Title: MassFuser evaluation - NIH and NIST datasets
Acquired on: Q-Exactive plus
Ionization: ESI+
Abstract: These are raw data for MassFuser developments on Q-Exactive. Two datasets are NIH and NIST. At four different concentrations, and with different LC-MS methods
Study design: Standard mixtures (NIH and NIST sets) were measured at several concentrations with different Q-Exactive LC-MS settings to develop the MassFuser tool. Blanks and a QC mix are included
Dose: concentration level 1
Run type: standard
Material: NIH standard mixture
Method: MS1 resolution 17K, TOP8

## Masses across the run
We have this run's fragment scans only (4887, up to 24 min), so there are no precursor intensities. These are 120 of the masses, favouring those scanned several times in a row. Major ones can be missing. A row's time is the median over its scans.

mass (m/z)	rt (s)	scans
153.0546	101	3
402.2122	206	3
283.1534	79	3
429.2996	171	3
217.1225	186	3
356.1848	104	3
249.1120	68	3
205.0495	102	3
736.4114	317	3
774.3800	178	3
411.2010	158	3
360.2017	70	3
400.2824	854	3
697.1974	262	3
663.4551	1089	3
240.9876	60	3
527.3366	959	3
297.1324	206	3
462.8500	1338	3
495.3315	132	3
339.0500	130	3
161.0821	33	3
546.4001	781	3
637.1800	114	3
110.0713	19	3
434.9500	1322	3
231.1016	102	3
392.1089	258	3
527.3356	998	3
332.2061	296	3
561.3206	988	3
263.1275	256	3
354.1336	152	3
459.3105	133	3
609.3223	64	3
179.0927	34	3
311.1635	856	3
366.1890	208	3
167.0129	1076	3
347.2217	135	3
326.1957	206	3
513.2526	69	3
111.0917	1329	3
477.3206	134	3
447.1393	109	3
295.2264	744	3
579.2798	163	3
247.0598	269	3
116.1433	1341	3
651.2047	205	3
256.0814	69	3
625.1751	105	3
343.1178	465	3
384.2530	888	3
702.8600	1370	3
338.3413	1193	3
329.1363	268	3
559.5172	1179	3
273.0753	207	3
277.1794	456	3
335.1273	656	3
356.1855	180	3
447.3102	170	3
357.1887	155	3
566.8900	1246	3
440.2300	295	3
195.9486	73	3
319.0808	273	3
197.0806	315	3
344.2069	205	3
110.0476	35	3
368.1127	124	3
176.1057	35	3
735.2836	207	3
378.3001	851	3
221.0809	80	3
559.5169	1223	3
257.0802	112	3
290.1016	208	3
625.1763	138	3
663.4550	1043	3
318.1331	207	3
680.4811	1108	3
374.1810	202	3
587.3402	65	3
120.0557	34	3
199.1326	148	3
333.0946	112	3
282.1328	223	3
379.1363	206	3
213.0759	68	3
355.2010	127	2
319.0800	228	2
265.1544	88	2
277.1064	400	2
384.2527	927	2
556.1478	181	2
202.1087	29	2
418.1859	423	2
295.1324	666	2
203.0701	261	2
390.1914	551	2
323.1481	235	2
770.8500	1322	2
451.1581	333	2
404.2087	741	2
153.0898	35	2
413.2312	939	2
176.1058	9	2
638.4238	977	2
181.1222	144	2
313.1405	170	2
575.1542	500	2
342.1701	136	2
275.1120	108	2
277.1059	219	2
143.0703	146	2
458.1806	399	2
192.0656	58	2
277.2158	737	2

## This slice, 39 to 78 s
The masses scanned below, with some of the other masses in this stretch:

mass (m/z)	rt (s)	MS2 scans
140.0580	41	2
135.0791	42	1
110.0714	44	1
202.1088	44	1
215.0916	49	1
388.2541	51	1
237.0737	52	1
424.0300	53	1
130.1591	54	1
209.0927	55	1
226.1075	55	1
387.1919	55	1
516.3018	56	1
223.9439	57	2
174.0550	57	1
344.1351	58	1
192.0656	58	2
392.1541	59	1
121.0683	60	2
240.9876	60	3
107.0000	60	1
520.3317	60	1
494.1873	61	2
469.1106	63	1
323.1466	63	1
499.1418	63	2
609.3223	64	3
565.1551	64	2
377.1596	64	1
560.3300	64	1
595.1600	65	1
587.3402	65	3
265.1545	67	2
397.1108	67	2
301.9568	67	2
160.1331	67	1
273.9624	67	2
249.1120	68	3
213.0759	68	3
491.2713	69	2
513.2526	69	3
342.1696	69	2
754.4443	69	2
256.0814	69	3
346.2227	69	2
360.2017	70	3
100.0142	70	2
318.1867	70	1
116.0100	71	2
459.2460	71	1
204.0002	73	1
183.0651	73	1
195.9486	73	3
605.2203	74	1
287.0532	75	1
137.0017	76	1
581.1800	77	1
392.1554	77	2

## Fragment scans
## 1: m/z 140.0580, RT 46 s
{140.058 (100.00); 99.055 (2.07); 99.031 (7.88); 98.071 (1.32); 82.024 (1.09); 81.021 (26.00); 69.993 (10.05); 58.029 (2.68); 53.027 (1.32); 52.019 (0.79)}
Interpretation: Fragments with one fitting formula: 99.055 C4H7N2O+.

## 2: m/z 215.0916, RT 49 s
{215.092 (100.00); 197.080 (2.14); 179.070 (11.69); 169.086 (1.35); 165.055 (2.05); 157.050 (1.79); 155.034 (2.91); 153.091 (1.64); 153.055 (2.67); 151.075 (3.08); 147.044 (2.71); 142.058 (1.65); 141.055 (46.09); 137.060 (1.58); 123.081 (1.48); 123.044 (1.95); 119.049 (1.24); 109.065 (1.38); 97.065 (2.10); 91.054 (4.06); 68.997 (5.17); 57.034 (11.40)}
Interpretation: annularin C, C10H14O5, [M+H]+, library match (level 2). SMILES CCC(O)c1oc(=O)cc(OC)c1CO Stereochemistry is not determined. Compound class: Organoheterocyclic compounds > Pyrans.
Annotated peaks: 215.092 C10H15O5+ precursor | 197.080 C10H13O4+ (loss of H2O) | 179.070 C10H11O3+ (loss of 2 H2O) | 169.086 C9H13O3+ (loss of CH2O2) | 165.055 C9H9O3+ | 157.050 C7H9O4+ (loss of C3H6O) | 155.034 C7H7O4+ (loss of C3H8O) | 153.091 C9H13O2+ (loss of CH2O3) | 153.055 C8H9O3+ (loss of C2H6O2) | 151.075 C9H11O2+ (loss of CH2O2 + H2O) | 147.044 C9H7O2+ | 141.055 C7H9O3+ (loss of C3H6O2) | 137.060 C8H9O2+ (loss of C2H6O3) | 123.081 C8H11O+ (loss of C2H4O4) | 123.044 C7H7O2+ (loss of C3H8O3) | 119.049 C8H7O+ | 109.065 C7H9O+ (loss of C3H6O4) | 97.065 C6H9O+ (loss of C4H6O4) | 91.054 C7H7+ (loss of C3H8O5) | 68.997 C3HO2+ (loss of C7H14O3) | 57.034 C3H5O+ (loss of C7H10O4)

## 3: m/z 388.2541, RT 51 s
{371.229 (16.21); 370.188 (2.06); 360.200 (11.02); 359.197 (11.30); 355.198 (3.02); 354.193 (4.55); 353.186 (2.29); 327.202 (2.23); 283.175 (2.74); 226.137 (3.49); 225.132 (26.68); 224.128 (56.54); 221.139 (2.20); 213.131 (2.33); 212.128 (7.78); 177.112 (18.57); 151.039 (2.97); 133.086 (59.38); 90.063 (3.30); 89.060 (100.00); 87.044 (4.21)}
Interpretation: [M+NH4]+ of C16H34O9, probably Octaethylene glycol, OCCOCCOCCOCCOCCOCCOCCOCCO. (p = 0.87). Class: Organooxygen compounds.
Annotated peaks: 371.229 C16H35O9+ (loss of NH3) | 212.128 C11H18NO3+ | 177.112 C8H17O4+ | 133.086 C6H13O3+ | 89.060 C4H9O2+ | 87.044 C4H7O2+
Candidates for C16H34O9 [M+NH4]+, with the chance of each: Octaethylene glycol, OCCOCCOCCOCCOCCOCCOCCOCCO 0.87 | none of these 0.13

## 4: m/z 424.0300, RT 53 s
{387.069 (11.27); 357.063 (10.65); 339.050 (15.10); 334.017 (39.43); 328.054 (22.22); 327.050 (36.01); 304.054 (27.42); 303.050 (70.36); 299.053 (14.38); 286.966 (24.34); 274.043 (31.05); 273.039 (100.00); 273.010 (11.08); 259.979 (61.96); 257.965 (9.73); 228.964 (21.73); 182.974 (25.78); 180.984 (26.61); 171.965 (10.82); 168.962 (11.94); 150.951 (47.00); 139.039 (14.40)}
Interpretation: Unassigned.

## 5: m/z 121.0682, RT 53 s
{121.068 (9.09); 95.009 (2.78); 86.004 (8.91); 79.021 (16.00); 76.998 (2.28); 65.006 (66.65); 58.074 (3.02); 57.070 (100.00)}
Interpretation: C5H13OS+; most likely C5H12OS as [M+H]+. No structure assigned. (p = 0.96).
Annotated peaks: 121.068 C5H13OS+ precursor | 79.021 C2H7OS+ (loss of C3H6) | 65.006 CH5OS+ (loss of C4H8) | 57.070 C4H9+ (loss of CH4OS)

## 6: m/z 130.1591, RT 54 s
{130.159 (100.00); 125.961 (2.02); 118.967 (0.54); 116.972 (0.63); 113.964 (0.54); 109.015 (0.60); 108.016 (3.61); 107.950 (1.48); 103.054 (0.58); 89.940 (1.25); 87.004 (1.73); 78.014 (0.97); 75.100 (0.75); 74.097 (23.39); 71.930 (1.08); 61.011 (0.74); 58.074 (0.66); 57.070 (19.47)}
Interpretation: Composition C8H20N+; not identified further. (p = 0.99). Class: Organonitrogen compounds.
Annotated peaks: 130.159 C8H20N+ precursor | 74.097 C4H12N+ (loss of C4H8) | 57.070 C4H9+ (loss of C4H11N)

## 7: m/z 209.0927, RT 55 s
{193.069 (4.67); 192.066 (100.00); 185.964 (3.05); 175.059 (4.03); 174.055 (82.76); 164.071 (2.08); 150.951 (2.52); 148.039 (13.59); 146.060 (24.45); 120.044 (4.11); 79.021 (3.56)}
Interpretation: Composition C10H13N2O3+; not identified further. (p = 1.00).
Annotated peaks: 192.066 C10H10NO3+ (loss of NH3) | 174.055 C10H8NO2+ (loss of H2O + NH3) | 148.039 C8H6NO2+ (loss of C2H7NO) | 146.060 C9H8NO+ (loss of CH5NO2) | 120.044 C7H6NO+ (loss of C3H7NO2)

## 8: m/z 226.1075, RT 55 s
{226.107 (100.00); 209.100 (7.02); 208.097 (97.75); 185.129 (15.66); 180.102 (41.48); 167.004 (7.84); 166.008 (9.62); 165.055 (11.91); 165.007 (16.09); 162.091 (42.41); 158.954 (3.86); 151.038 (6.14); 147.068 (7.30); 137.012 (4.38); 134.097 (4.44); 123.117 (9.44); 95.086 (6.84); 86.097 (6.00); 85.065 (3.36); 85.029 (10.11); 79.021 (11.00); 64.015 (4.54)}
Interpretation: C11H16NO4+; most likely C11H15NO4 as [M+H]+. No structure assigned. (p = 0.89).
Annotated peaks: 226.107 C11H16NO4+ precursor | 208.097 C11H14NO3+ (loss of H2O) | 180.102 C10H14NO2+ (loss of CH2O2) | 165.055 C9H9O3+ (loss of C2H7NO) | 162.091 C10H12NO+ (loss of CH2O2 + H2O) | 151.038 C8H7O3+ (loss of C3H9NO) | 134.097 C9H12N+ (loss of C2H4O4) | 123.117 C9H15+ (loss of C2HNO4) | 95.086 C7H11+ (loss of C4H5NO4) | 86.097 C5H12N+ (loss of C6H4O4) | 85.029 C4H5O2+ (loss of C7H11NO2)
Candidates for C11H15NO4 [M+H]+, with the chance of each: CC12C(=O)N(CCO)C(=O)C1C1CCC2O1 0.14 | none of these 0.86

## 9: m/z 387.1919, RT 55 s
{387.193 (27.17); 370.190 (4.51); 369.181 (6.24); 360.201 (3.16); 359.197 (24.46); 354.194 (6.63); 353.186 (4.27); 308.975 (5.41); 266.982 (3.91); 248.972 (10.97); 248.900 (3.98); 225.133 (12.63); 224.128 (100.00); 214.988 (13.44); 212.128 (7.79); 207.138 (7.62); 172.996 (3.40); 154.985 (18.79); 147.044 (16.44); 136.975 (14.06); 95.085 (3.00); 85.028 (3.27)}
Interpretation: Mass differences fit CO to 359.197. Candidate ion formulas, none certain: C13H33N4O5P2+, score 0.15.

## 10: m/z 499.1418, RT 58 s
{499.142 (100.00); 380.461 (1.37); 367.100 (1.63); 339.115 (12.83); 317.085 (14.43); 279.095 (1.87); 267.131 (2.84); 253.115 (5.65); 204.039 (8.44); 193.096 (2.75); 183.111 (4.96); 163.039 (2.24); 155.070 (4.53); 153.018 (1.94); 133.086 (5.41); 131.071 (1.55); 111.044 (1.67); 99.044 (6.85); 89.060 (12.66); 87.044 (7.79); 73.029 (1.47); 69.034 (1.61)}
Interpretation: C20H28NaO13+; most likely C20H28O13 as [M+Na]+. No structure assigned. A better scan would help confirm this. (p = 0.82).
Annotated peaks: 499.142 C20H28NaO13+ precursor | 367.100 C15H20NaO9+ (loss of C5H8O4) | 317.085 C11H18NaO9+ (loss of C9H10O4) | 204.039 C9H9NaO4+• | 163.039 C9H7O3+ | 155.070 C8H11O3+ | 153.018 C7H5O4+ | 133.086 C6H13O3+ | 131.071 C6H11O3+ | 111.044 C6H7O2+ | 99.044 C5H7O2+ | 89.060 C4H9O2+ | 87.044 C4H7O2+ | 73.029 C3H5O2+ | 69.034 C4H5O+

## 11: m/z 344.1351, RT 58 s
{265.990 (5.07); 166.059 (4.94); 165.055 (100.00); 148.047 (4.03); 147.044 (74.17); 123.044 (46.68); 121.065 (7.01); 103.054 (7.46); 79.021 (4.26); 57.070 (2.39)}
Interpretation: C15H22NO8+; most likely C15H18O8 as [M+NH4]+. No structure assigned. (p = 0.95). Class: Organooxygen compounds.
Annotated peaks: 165.055 C9H9O3+ (loss of C6H13NO5) | 147.044 C9H7O2+ (loss of C6H15NO6) | 123.044 C7H7O2+ | 121.065 C8H9O+ | 103.054 C8H7+

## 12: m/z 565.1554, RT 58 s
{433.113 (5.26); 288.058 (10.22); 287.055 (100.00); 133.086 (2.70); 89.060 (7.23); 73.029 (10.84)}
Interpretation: Tentatively Kaempferol 3-xylosyl-(1->2)-rhamnoside, CC1OC(Oc2c(-c3ccc(O)cc3)oc3cc(O)cc(O)c3c2=O)C(OC2OCC(O)C(O)C2O)C(O)C1O or a related isomer (C26H28O14, [M+H]+). (p = 0.51). Class: Flavonoids.
Annotated peaks: 433.113 C21H21O10+ (loss of C5H8O4) | 287.055 C15H11O6+ | 89.060 C4H9O2+ | 73.029 C3H5O2+

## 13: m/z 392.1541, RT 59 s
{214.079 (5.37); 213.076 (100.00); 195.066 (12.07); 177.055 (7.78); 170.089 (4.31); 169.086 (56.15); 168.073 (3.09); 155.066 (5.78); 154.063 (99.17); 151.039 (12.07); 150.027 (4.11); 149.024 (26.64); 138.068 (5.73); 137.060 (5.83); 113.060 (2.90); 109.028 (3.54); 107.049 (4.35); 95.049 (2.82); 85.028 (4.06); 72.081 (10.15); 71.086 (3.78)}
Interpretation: Composition C16H26NO10+; not identified further. (p = 0.97). Class: Tannins.
Annotated peaks: 213.076 C10H13O5+ (loss of C6H13NO5) | 195.066 C10H11O4+ (loss of C6H15NO6) | 177.055 C10H9O3+ | 169.086 C9H13O3+ | 154.063 C8H10O3+• | 151.039 C8H7O3+ | 149.024 C8H5O3+ | 137.060 C8H9O2+ | 107.049 C7H7O+ | 85.028 C4H5O2+

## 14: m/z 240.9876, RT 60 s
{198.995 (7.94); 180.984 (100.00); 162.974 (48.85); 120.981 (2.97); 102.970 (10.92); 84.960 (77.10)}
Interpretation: Likely inorganic or metal-containing ion. A better scan would help confirm this. (p = 0.78)

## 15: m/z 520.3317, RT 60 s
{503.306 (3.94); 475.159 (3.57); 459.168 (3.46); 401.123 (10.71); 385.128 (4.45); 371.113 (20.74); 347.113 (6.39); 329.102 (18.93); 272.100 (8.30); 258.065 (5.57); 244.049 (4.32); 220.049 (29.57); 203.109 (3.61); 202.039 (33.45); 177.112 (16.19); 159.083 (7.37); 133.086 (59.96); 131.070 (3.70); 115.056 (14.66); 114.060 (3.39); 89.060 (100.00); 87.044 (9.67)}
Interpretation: [M+NH4]+ of C22H46O12, probably undecaethylene glycol, OCCOCCOCCOCCOCCOCCOCCOCCOCCOCCOCCO. (p = 0.81). Class: Organooxygen compounds.
Annotated peaks: 177.112 C8H17O4+ | 133.086 C6H13O3+ | 89.060 C4H9O2+ | 87.044 C4H7O2+
Candidates for C22H46O12 [M+NH4]+, with the chance of each: undecaethylene glycol, OCCOCCOCCOCCOCCOCCOCCOCCOCCOCCOCCO 0.81 | CCOC(O)COCCOCCOCCOCCOCCOCCOCCOCCOCCO 0.07 | none of these 0.12

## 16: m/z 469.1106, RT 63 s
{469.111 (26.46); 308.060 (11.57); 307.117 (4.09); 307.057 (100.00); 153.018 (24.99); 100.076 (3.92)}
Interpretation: C22H22NaO10+; most likely C22H22O10 as [M+Na]+. No structure assigned. (p = 0.98).
Annotated peaks: 469.111 C22H22NaO10+ precursor | 307.057 C16H12NaO5+ (loss of C6H10O5) | 153.018 C7H5O4+

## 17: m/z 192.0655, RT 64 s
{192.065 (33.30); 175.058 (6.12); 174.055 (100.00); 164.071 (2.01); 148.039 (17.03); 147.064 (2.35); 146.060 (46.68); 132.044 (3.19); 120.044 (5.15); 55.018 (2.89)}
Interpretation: C10H10NO3+; most likely C10H9NO3 as [M+H]+. No structure assigned. (p = 0.72).
Annotated peaks: 192.065 C10H10NO3+ precursor | 174.055 C10H8NO2+ (loss of H2O) | 148.039 C8H6NO2+ (loss of C2H4O) | 146.060 C9H8NO+ (loss of CH2O2) | 120.044 C7H6NO+ (loss of C3H4O2)

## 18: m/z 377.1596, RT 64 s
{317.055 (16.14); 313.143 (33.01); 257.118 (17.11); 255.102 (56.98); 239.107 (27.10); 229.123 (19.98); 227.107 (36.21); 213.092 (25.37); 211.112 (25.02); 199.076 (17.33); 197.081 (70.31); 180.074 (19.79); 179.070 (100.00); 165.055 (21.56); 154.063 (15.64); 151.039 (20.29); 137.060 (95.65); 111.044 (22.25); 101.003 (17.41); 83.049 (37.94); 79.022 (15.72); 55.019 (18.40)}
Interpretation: Composition C20H25O7+; not identified further. (p = 0.98).
Annotated peaks: 313.143 C19H21O4+ (loss of CH2O2 + H2O) | 257.118 C16H17O3+ (loss of C4H8O4) | 255.102 C16H15O3+ (loss of C4H10O4) | 239.107 C16H15O2+ (loss of C4H10O5) | 229.123 C15H17O2+ (loss of C5H8O5) | 227.107 C15H15O2+ (loss of C5H10O5) | 213.092 C14H13O2+ (loss of C6H12O5) | 211.112 C15H15O+ (loss of C5H10O6) | 199.076 C13H11O2+ (loss of C7H14O5) | 197.081 C10H13O4+ (loss of C10H12O3) | 179.070 C10H11O3+ (loss of C10H14O4) | 165.055 C9H9O3+ | 154.063 C8H10O3+• | 151.039 C8H7O3+ | 137.060 C8H9O2+ | 111.044 C6H7O2+ | 83.049 C5H7O+ | 55.019 C3H3O+

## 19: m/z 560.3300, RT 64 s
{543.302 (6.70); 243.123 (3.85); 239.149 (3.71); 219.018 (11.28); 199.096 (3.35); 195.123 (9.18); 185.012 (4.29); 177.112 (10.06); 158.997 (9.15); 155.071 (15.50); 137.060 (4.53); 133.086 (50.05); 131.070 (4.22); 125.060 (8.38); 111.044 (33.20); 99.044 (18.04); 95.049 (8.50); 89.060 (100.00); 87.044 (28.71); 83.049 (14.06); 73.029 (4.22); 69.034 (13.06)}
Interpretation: C24H50NO13+; most likely C24H46O13 as [M+NH4]+. No structure assigned. (p = 0.96).
Annotated peaks: 543.302 C24H47O13+ (loss of NH3) | 195.123 C8H19O5+ | 177.112 C8H17O4+ | 155.071 C8H11O3+ | 137.060 C8H9O2+ | 133.086 C6H13O3+ | 131.070 C6H11O3+ | 125.060 C7H9O2+ | 111.044 C6H7O2+ | 99.044 C5H7O2+ | 95.049 C6H7O+ | 89.060 C4H9O2+ | 87.044 C4H7O2+ | 83.049 C5H7O+ | 73.029 C3H5O2+ | 69.034 C4H5O+

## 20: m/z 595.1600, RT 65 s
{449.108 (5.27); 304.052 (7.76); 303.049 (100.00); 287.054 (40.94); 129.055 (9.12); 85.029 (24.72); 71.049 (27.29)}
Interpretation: Candidate ion formulas, none certain: C34H27O10+, score 0.53; C22H31N2O17+, score 0.20. If right, neutral C34H26O10, [M+H]+. If C34H27O10+: assigned ions: 303.049 C15H11O7+, 287.054 C15H11O6+, 129.055 C6H9O3+, 85.029 C4H5O2+, 71.049 C4H7O+.

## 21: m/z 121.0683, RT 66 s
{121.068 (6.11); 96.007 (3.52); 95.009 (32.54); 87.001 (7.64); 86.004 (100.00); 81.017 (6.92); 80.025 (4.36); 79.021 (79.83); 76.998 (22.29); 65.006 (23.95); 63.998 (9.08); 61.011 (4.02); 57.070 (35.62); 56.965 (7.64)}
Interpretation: Composition C5H13OS+; not identified further. A better scan would help confirm this. Much of the strong signal is not assigned to this ion.

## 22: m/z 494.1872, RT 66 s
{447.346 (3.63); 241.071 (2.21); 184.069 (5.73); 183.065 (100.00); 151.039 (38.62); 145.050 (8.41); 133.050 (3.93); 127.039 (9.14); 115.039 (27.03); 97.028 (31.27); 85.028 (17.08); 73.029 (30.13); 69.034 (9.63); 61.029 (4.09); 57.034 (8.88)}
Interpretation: Elutes with scan 10, and together they fit one molecule, C20H28O13, as [M+Na]+ there and [M+NH4]+ here. The ion is then C20H32NO13+.
Annotated peaks: 183.065 C9H11O4+ | 151.039 C8H7O3+ | 145.050 C6H9O4+ | 127.039 C6H7O3+ | 115.039 C5H7O3+ | 97.028 C5H5O2+ | 85.028 C4H5O2+ | 73.029 C3H5O2+ | 69.034 C4H5O+ | 61.029 C2H5O2+ | 57.034 C3H5O+
Candidates for C20H28O13 [M+NH4]+, with the chance of each: COC(=O)c1ccc(OC2OC(COC3OCC(O)C(O)C3O)C(O)C(O)C2O)c(OC)c1 (in silico) 0.21 | Primulaverin, COC(=O)c1cc(OC)ccc1OC1OC(COC2OCC(O)C(O)C2O)C(O)C(O)C1O 0.08 | Primeverin, COC(=O)c1ccc(OC)cc1OC1OC(COC2OCC(O)C(O)C2O)C(O)C(O)C1O 0.06 | none of these 0.65

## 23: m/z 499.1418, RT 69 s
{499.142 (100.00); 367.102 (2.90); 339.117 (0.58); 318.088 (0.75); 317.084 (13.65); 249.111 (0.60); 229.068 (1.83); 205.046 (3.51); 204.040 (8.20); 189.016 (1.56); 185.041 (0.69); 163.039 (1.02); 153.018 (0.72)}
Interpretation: C20H28NaO13+; most likely C20H28O13 as [M+Na]+. No structure assigned. (p = 0.96).
Annotated peaks: 499.142 C20H28NaO13+ precursor | 317.084 C11H18NaO9+ (loss of C9H10O4) | 229.068 C8H14NaO6+ | 205.046 C9H10NaO4+ | 204.040 C9H9NaO4+• | 189.016 C8H6NaO4+ | 185.041 C6H10NaO5+ | 163.039 C9H7O3+ | 153.018 C7H5O4+

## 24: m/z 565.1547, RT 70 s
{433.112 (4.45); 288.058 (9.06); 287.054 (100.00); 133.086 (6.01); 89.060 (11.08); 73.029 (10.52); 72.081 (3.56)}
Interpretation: Tentatively Kaempferol 3-xylosyl-(1->2)-rhamnoside, CC1OC(Oc2c(-c3ccc(O)cc3)oc3cc(O)cc(O)c3c2=O)C(OC2OCC(O)C(O)C2O)C(O)C1O or a related isomer (C26H28O14, [M+H]+). (p = 0.51). Class: Flavonoids.
Annotated peaks: 433.112 C21H21O10+ (loss of C5H8O4) | 287.054 C15H11O6+ | 133.086 C6H13O3+ | 89.060 C4H9O2+ | 73.029 C3H5O2+

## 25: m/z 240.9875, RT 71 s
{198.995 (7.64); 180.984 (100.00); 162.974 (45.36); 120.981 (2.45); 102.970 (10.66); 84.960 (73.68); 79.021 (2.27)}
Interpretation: Likely inorganic or metal-containing ion. (p = 0.80)

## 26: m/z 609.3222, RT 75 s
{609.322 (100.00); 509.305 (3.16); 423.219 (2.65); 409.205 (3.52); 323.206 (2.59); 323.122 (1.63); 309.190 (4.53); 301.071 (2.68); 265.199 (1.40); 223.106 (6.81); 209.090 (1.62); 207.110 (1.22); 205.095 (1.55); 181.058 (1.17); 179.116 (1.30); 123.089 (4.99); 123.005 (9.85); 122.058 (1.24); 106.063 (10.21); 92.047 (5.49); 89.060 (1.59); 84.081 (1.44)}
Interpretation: [M+Na]+ of desmethylenylnocardamine (C26H46N6O9); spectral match. C1CCCN(O)C(=O)CCC(=O)NCCCCN(O)C(=O)CCC(=O)NCCCCCN(O)C(=O)CCC(=O)NC1. Class: Phenylpropanoids and polyketides / Macrolactams.
Annotated peaks: 609.322 C26H46N6NaO9+ precursor | 509.305 C22H42N6NaO6+ (loss of C4H4O3) | 223.106 C9H16N2NaO3+ | 209.090 C8H14N2NaO3+ | 207.110 C9H16N2NaO2+ | 205.095 C9H14N2NaO2+ | 179.116 C8H16N2NaO+ | 123.089 C5H12N2Na+ | 123.005 C4H4NaO3+ | 122.058 C5H9NNaO+ | 106.063 C5H9NNa+ | 92.047 C4H7NNa+ | 84.081 C5H10N+

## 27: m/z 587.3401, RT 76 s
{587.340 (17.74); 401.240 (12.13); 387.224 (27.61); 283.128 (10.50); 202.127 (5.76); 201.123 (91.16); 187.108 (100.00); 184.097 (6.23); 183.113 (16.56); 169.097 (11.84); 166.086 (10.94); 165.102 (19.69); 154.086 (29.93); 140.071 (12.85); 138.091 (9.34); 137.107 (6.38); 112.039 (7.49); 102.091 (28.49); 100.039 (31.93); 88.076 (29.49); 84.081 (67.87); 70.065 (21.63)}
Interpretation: Elutes with scan 26, and the two masses fit one molecule, C26H46N6O9, as [M+Na]+ there and [M+H]+ here. Level 2: desmethylenylnocardamine | C26H46N6O9 | [M+H]+ | O=C1CCC(=O)N(O)CCCCCNC(=O)CCC(=O)N(O)CCCCNC(=O)CCC(=O)N(O)CCCCCN1 A positional isomer or stereoisomer could give the same spectrum. Compound class: Macrolactams.
Annotated peaks: 587.340 C26H47N6O9+ precursor | 401.240 C18H33N4O6+ (loss of C8H14N2O3) | 387.224 C17H31N4O6+ | 283.128 C13H19N2O5+ | 201.123 C9H17N2O3+ | 187.108 C8H15N2O3+ | 184.097 C9H14NO3+ | 183.113 C9H15N2O2+ | 169.097 C8H13N2O2+ | 166.086 C9H12NO2+ | 165.102 C9H13N2O+ | 154.086 C8H12NO2+ | 140.071 C7H10NO2+ | 138.091 C8H12NO+ | 137.107 C8H13N2+ | 112.039 C5H6NO2+ | 102.091 C5H12NO+ | 100.039 C4H6NO2+ | 88.076 C4H10NO+ | 84.081 C5H10N+ | 70.065 C4H8N+

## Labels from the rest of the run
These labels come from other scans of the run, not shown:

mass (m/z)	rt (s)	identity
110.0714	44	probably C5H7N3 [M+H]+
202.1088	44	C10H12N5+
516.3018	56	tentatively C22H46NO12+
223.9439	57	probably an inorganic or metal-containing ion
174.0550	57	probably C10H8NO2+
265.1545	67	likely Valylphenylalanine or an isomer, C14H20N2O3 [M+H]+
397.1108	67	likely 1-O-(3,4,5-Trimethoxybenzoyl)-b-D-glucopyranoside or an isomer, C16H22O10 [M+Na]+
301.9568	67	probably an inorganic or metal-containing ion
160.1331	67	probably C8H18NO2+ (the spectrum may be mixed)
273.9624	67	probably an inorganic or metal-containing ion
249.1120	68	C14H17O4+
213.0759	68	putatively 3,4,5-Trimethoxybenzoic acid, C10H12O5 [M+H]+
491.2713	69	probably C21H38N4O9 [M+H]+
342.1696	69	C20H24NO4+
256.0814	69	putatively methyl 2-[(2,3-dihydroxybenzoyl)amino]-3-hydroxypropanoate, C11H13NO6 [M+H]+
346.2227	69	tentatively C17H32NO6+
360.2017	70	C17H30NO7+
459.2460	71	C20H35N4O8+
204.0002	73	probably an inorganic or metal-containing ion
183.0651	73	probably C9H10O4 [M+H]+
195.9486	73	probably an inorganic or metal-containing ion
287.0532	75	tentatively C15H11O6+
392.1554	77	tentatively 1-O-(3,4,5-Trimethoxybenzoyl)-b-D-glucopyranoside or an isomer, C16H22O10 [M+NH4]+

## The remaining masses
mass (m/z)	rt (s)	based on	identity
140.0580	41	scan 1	no label
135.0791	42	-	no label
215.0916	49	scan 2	putatively annularin C, C10H14O5 [M+H]+
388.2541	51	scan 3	likely Octaethylene glycol, C16H34O9 [M+NH4]+, usually a lab contaminant
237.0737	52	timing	probably [M+Na]+ of the molecule that gives 215.0916 (putatively annularin C)
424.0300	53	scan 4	no label
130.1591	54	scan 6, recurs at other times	C8H20N+ (perhaps background, or a peak's tail)
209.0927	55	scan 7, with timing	probably [M+NH4]+ of the molecule that gives 192.0656 (C10H9NO3)
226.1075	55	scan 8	probably C11H15NO4 [M+H]+
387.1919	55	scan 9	no label
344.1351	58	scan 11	probably C15H18O8 [M+NH4]+
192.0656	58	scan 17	probably C10H9NO3 [M+H]+
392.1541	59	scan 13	C16H26NO10+
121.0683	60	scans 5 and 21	probably C5H12OS [M+H]+
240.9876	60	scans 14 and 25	probably an inorganic or metal-containing ion
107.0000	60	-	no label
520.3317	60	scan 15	likely undecaethylene glycol, C22H46O12 [M+NH4]+, usually a lab contaminant
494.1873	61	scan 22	probably C20H28O13 [M+NH4]+
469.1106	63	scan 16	probably C22H22O10 [M+Na]+
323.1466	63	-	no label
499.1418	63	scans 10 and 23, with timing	probably [M+Na]+ of the molecule that gives 494.1873 (C20H28O13)
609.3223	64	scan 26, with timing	probably [M+Na]+ of the molecule that gives 587.3402 (putatively desmethylenylnocardamine)
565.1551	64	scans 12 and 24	tentatively Kaempferol 3-xylosyl-(1->2)-rhamnoside or an isomer, C26H28O14 [M+H]+
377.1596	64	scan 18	C20H25O7+
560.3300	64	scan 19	probably C24H46O13 [M+NH4]+
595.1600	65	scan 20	no label
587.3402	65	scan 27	putatively desmethylenylnocardamine, C26H46N6O9 [M+H]+
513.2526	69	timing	probably [M+Na]+ of the molecule that gives 491.2713 (C21H38N4O9)
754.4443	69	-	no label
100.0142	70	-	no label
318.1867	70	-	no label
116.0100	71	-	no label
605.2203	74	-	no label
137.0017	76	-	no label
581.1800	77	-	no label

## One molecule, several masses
- At 49 s, 2 masses probably come from one molecule, putatively annularin C (C10H14O5): 215.0916 [M+H]+ and 237.0737 [M+Na]+.
- At 58 s, 2 masses probably come from one molecule, C10H9NO3: 192.0656 [M+H]+ and 209.0927 [M+NH4]+.
- At 61 s, 2 masses probably come from one molecule, C20H28O13: 494.1873 [M+NH4]+ and 499.1418 [M+Na]+.
- At 65 s, 2 masses probably come from one molecule, putatively desmethylenylnocardamine (C26H46N6O9): 587.3402 [M+H]+ and 609.3223 [M+Na]+.
- At 69 s, 2 masses probably come from one molecule, C21H38N4O9: 491.2713 [M+H]+ and 513.2526 [M+Na]+.